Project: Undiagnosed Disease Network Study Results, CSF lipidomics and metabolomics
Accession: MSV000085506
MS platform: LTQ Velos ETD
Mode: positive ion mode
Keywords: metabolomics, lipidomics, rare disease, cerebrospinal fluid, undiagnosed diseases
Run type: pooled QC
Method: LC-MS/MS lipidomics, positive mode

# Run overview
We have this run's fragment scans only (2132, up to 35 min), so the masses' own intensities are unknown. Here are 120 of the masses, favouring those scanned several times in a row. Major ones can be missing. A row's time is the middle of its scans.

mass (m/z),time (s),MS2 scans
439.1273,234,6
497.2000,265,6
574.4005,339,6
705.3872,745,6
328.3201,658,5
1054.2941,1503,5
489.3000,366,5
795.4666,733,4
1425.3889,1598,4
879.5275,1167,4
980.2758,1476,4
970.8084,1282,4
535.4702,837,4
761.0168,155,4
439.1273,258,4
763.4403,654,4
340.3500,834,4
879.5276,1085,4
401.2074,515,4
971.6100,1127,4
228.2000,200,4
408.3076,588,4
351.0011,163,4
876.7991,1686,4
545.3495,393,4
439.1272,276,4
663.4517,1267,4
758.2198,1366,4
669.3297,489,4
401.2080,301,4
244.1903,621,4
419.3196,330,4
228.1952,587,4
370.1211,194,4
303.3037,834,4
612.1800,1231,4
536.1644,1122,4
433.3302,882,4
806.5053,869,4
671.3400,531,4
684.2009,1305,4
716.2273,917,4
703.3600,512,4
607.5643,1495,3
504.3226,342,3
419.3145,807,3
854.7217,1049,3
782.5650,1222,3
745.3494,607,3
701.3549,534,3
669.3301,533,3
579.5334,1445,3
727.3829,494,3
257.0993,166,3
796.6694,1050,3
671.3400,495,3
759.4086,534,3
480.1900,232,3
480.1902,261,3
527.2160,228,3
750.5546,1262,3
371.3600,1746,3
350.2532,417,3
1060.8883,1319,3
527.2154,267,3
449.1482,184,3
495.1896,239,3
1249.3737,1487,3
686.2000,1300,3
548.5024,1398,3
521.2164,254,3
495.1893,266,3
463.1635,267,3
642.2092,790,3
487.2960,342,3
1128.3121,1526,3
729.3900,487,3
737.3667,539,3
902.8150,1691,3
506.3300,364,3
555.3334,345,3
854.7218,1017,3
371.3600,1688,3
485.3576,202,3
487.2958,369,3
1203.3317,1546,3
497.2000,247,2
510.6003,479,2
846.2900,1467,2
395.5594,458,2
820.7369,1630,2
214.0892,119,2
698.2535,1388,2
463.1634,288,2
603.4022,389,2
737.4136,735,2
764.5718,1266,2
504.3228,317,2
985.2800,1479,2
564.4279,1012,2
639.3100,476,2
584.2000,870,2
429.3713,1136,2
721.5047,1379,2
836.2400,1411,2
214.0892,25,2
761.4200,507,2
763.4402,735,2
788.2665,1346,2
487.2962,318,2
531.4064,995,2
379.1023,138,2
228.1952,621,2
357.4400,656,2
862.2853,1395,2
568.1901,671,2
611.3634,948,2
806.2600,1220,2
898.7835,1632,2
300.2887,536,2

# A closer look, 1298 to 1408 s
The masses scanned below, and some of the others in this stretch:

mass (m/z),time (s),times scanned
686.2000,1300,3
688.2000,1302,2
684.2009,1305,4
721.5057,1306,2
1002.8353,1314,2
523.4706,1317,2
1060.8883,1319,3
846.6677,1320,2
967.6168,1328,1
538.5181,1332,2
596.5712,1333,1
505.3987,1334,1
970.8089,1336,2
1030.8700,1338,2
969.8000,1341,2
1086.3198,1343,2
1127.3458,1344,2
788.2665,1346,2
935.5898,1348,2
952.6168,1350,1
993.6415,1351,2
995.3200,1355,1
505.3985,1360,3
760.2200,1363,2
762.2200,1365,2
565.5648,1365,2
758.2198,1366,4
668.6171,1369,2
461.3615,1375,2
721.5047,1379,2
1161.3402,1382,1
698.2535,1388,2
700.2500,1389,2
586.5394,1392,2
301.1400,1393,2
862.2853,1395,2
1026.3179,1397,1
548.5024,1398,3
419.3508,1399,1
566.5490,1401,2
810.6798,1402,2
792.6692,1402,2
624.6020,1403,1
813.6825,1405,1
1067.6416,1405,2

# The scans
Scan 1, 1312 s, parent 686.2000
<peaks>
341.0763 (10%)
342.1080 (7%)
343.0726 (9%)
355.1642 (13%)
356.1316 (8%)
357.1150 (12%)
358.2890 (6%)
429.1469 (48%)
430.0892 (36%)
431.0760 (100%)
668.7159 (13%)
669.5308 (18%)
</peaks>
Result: Likely siloxane background ion. A better scan would help confirm this. (p = 0.93)

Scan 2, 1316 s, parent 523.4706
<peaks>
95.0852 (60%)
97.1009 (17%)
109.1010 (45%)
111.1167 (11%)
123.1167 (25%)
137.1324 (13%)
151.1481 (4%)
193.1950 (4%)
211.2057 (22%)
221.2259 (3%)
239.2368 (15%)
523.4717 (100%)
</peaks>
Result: Ion formula probably C33H63O4+.
Fragment ions:
- m/z 95.0852 C7H11+
- m/z 97.1009 C7H13+
- m/z 109.1010 C8H13+
- m/z 111.1167 C8H15+
- m/z 123.1167 C9H15+
- m/z 137.1324 C10H17+
- m/z 151.1481 C11H19+
- m/z 193.1950 C14H25+
- m/z 211.2057 C14H27O+
- m/z 221.2259 C16H29+
- m/z 239.2368 C16H31O+
- m/z 523.4717 C33H63O4+ (precursor)

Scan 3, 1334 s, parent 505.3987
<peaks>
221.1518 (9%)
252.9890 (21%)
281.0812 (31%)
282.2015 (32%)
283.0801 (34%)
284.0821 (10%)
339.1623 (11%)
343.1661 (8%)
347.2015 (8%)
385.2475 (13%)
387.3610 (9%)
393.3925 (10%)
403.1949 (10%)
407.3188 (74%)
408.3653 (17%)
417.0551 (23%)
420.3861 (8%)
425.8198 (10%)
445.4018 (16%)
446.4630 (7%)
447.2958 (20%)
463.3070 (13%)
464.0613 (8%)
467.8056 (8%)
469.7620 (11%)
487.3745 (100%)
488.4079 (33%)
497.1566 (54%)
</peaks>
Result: Ion formula probably C30H53N2O4+. A better scan would help confirm this. Some main peaks are unassigned, so the spectrum may be mixed.

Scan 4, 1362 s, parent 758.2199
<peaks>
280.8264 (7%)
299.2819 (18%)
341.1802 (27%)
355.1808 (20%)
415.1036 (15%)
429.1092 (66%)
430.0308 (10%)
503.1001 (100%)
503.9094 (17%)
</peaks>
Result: Likely siloxane background ion. A better scan would help confirm this. (p = 0.93)

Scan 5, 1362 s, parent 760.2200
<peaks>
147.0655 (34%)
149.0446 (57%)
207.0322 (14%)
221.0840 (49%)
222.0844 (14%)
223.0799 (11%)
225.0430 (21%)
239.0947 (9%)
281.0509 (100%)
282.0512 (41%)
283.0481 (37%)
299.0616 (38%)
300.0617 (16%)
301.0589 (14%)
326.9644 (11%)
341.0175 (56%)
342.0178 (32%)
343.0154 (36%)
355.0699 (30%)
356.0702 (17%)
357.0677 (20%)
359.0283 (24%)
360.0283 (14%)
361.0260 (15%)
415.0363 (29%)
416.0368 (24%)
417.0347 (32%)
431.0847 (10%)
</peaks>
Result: Small ions: 149.0446 C5H9O5+, 147.0655 C6H11O4+.

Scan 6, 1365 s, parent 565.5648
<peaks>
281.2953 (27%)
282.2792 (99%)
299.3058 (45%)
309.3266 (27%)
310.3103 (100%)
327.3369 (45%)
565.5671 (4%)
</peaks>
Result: [M+H]+ of C36H72N2O2; probably N-[2-(hexadecanoylamino)ethyl]octadecanamide, CCCCCCCCCCCCCCCCCC(=O)NCCNC(=O)CCCCCCCCCCCCCCC or a near isomer. (p = 0.73). Class: Fatty Acyls.
Fragment ions:
- m/z 281.2953 C18H37N2+
- m/z 282.2792 C18H36NO+
- m/z 299.3058 C18H39N2O+
- m/z 309.3266 C20H41N2+
- m/z 310.3103 C20H40NO+
- m/z 327.3369 C20H43N2O+
- m/z 565.5671 C36H73N2O2+ (precursor)

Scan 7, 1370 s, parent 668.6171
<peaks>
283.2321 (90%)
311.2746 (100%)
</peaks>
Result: Ion formula probably C41H82NO5+.

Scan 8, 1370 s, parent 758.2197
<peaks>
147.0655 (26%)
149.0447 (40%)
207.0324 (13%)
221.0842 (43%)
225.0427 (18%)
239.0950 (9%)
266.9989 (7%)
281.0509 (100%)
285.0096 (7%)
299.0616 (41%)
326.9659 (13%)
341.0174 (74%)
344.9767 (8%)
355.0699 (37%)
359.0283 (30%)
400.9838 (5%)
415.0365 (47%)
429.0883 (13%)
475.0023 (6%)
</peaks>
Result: Small ions: 149.0447 C5H9O5+, 147.0655 C6H11O4+.

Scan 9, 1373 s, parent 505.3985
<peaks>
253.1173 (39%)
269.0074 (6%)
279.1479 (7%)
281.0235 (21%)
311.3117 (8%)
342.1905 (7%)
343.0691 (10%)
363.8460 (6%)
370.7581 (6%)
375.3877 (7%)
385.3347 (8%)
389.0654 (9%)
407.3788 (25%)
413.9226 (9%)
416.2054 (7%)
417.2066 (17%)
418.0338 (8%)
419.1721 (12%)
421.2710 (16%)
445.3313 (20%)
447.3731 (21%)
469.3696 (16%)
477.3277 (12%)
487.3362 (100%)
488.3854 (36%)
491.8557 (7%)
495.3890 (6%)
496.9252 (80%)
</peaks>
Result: Ion formula probably C30H53N2O4+. A better scan would help confirm this.

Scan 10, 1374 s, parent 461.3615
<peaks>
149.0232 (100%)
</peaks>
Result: Ion C29H49O4+, likely [M+H]+ of C29H48O4; structure open. (p = 0.97).
Ranked candidates for C29H48O4 [M+H]+:
- 1-O-decyl 2-O-undecyl benzene-1,2-dicarboxylate, CCCCCCCCCCCOC(=O)c1ccccc1C(=O)OCCCCCCCCCC: 0.25
- CCCCCCCCCCCCCCOC(=O)c1ccccc1C(=O)OC(C(C)C)C(C)C: 0.04
- 2-O-heptan-2-yl 1-O-tetradecyl benzene-1,2-dicarboxylate, CCCCCCCCCCCCCCOC(=O)c1ccccc1C(=O)OC(C)CCCCC: 0.03
- 1-O-decyl 2-O-(9-methyldecyl) benzene-1,2-dicarboxylate, CCCCCCCCCCOC(=O)c1ccccc1C(=O)OCCCCCCCCC(C)C: 0.03
- something else: 0.65
Fragment ions:
- m/z 149.0232 C8H5O3+

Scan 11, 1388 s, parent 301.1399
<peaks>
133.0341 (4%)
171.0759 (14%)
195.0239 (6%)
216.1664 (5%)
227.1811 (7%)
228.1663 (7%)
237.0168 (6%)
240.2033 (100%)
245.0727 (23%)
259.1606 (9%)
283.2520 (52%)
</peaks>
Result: Composition C16H22NaO4+; not identified further. This ion alone may not settle the call.

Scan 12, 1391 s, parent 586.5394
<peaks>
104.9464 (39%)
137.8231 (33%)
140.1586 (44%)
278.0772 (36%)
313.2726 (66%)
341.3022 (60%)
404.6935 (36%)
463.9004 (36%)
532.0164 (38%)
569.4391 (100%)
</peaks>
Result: Ion formula probably C35H72NO5+.

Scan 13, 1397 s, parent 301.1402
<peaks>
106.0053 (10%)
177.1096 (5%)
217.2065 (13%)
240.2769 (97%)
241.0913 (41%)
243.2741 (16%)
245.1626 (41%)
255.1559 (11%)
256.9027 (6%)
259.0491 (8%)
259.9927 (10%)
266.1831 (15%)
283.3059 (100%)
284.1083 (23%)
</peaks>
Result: Composition C16H22NaO4+; not identified further. This ion alone may not settle the call.

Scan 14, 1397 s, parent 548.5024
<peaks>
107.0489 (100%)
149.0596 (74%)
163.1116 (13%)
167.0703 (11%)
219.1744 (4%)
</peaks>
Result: [M+NH4]+ of C35H62O3; probably Irganox 1076, CCCCCCCCCCCCCCCCCCOC(=O)CCc1cc(C(C)(C)C)c(O)c(C(C)(C)C)c1 or a near isomer. (p = 0.82).
Fragment ions:
- m/z 107.0489 C7H7O+
- m/z 149.0596 C9H9O2+
- m/z 163.1116 C11H15O+
- m/z 167.0703 C9H11O3+
- m/z 219.1744 C15H23O+

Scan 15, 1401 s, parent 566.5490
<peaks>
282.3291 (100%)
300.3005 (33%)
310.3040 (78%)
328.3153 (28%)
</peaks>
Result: Ion formula probably C36H72NO3+.

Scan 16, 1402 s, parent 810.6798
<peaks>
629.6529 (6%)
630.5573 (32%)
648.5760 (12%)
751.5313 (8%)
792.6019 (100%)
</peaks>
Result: Ion formula probably C48H92NO8+. Some main peaks are unassigned, so the spectrum may be mixed.

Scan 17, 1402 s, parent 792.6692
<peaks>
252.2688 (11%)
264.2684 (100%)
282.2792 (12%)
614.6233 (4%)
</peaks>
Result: Probably HexCer 42:2;O2, C48H91NO8, as [M+H-H2O]+. (p = 0.73).
Fragment ions:
- m/z 252.2688 C17H34N+
- m/z 264.2684 C18H34N+
- m/z 282.2792 C18H36NO+
- m/z 614.6233 C42H80NO+

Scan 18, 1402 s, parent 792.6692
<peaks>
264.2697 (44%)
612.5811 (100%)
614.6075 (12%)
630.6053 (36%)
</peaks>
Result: Ion formula probably C48H90NO7+. A better scan would help confirm this.

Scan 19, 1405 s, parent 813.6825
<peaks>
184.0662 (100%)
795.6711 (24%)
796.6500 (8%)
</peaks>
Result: Ion formula probably C47H94N2O6P+. A better scan would help confirm this.

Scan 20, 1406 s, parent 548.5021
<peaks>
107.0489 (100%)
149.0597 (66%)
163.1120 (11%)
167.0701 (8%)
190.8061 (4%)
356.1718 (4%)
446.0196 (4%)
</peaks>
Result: [M+NH4]+ of C35H62O3; probably Irganox 1076, CCCCCCCCCCCCCCCCCCOC(=O)CCc1cc(C(C)(C)C)c(O)c(C(C)(C)C)c1 or a near isomer. (p = 0.80).
Fragment ions:
- m/z 107.0489 C7H7O+
- m/z 149.0597 C9H9O2+
- m/z 163.1120 C11H15O+
- m/z 167.0701 C9H11O3+

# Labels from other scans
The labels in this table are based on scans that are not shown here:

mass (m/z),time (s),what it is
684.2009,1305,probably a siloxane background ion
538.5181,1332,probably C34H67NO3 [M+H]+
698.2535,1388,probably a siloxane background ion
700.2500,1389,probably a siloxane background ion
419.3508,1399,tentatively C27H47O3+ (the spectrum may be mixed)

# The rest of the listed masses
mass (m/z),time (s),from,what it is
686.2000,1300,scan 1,probably a siloxane background ion
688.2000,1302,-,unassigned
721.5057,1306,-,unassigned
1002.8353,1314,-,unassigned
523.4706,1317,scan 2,tentatively C33H63O4+
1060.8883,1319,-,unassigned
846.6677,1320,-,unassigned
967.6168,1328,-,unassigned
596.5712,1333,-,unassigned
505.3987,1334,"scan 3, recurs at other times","tentatively C30H53N2O4+ (the spectrum may be mixed) (perhaps background, or a peak's tail)"
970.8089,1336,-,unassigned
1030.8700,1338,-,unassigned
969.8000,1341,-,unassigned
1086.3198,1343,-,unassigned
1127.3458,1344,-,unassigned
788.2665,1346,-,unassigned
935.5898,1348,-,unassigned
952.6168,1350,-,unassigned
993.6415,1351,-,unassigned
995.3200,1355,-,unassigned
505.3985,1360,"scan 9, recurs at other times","tentatively C30H53N2O4+ (perhaps background, or a peak's tail)"
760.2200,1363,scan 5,unassigned
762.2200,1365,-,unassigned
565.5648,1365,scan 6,"likely N-[2-(hexadecanoylamino)ethyl]octadecanamide or an isomer, C36H72N2O2 [M+H]+, usually a lab contaminant"
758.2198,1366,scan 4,probably a siloxane background ion
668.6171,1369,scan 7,tentatively C41H82NO5+
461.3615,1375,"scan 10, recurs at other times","probably C29H48O4 [M+H]+ (perhaps background, or a peak's tail)"
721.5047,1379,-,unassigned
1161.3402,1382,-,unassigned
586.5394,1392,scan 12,tentatively C35H72NO5+
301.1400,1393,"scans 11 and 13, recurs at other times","probably C16H22NaO4+ (perhaps background, or a peak's tail)"
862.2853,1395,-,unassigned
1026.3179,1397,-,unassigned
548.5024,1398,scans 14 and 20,"likely Irganox 1076 or an isomer, C35H62O3 [M+NH4]+, usually a lab contaminant"
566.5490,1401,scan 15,tentatively C36H72NO3+
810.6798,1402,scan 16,tentatively C48H92NO8+ (the spectrum may be mixed)
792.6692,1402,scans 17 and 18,"likely HexCer 42:2;O2, C48H91NO8 [M+H-H2O]+"
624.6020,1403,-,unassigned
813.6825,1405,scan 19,tentatively C47H94N2O6P+
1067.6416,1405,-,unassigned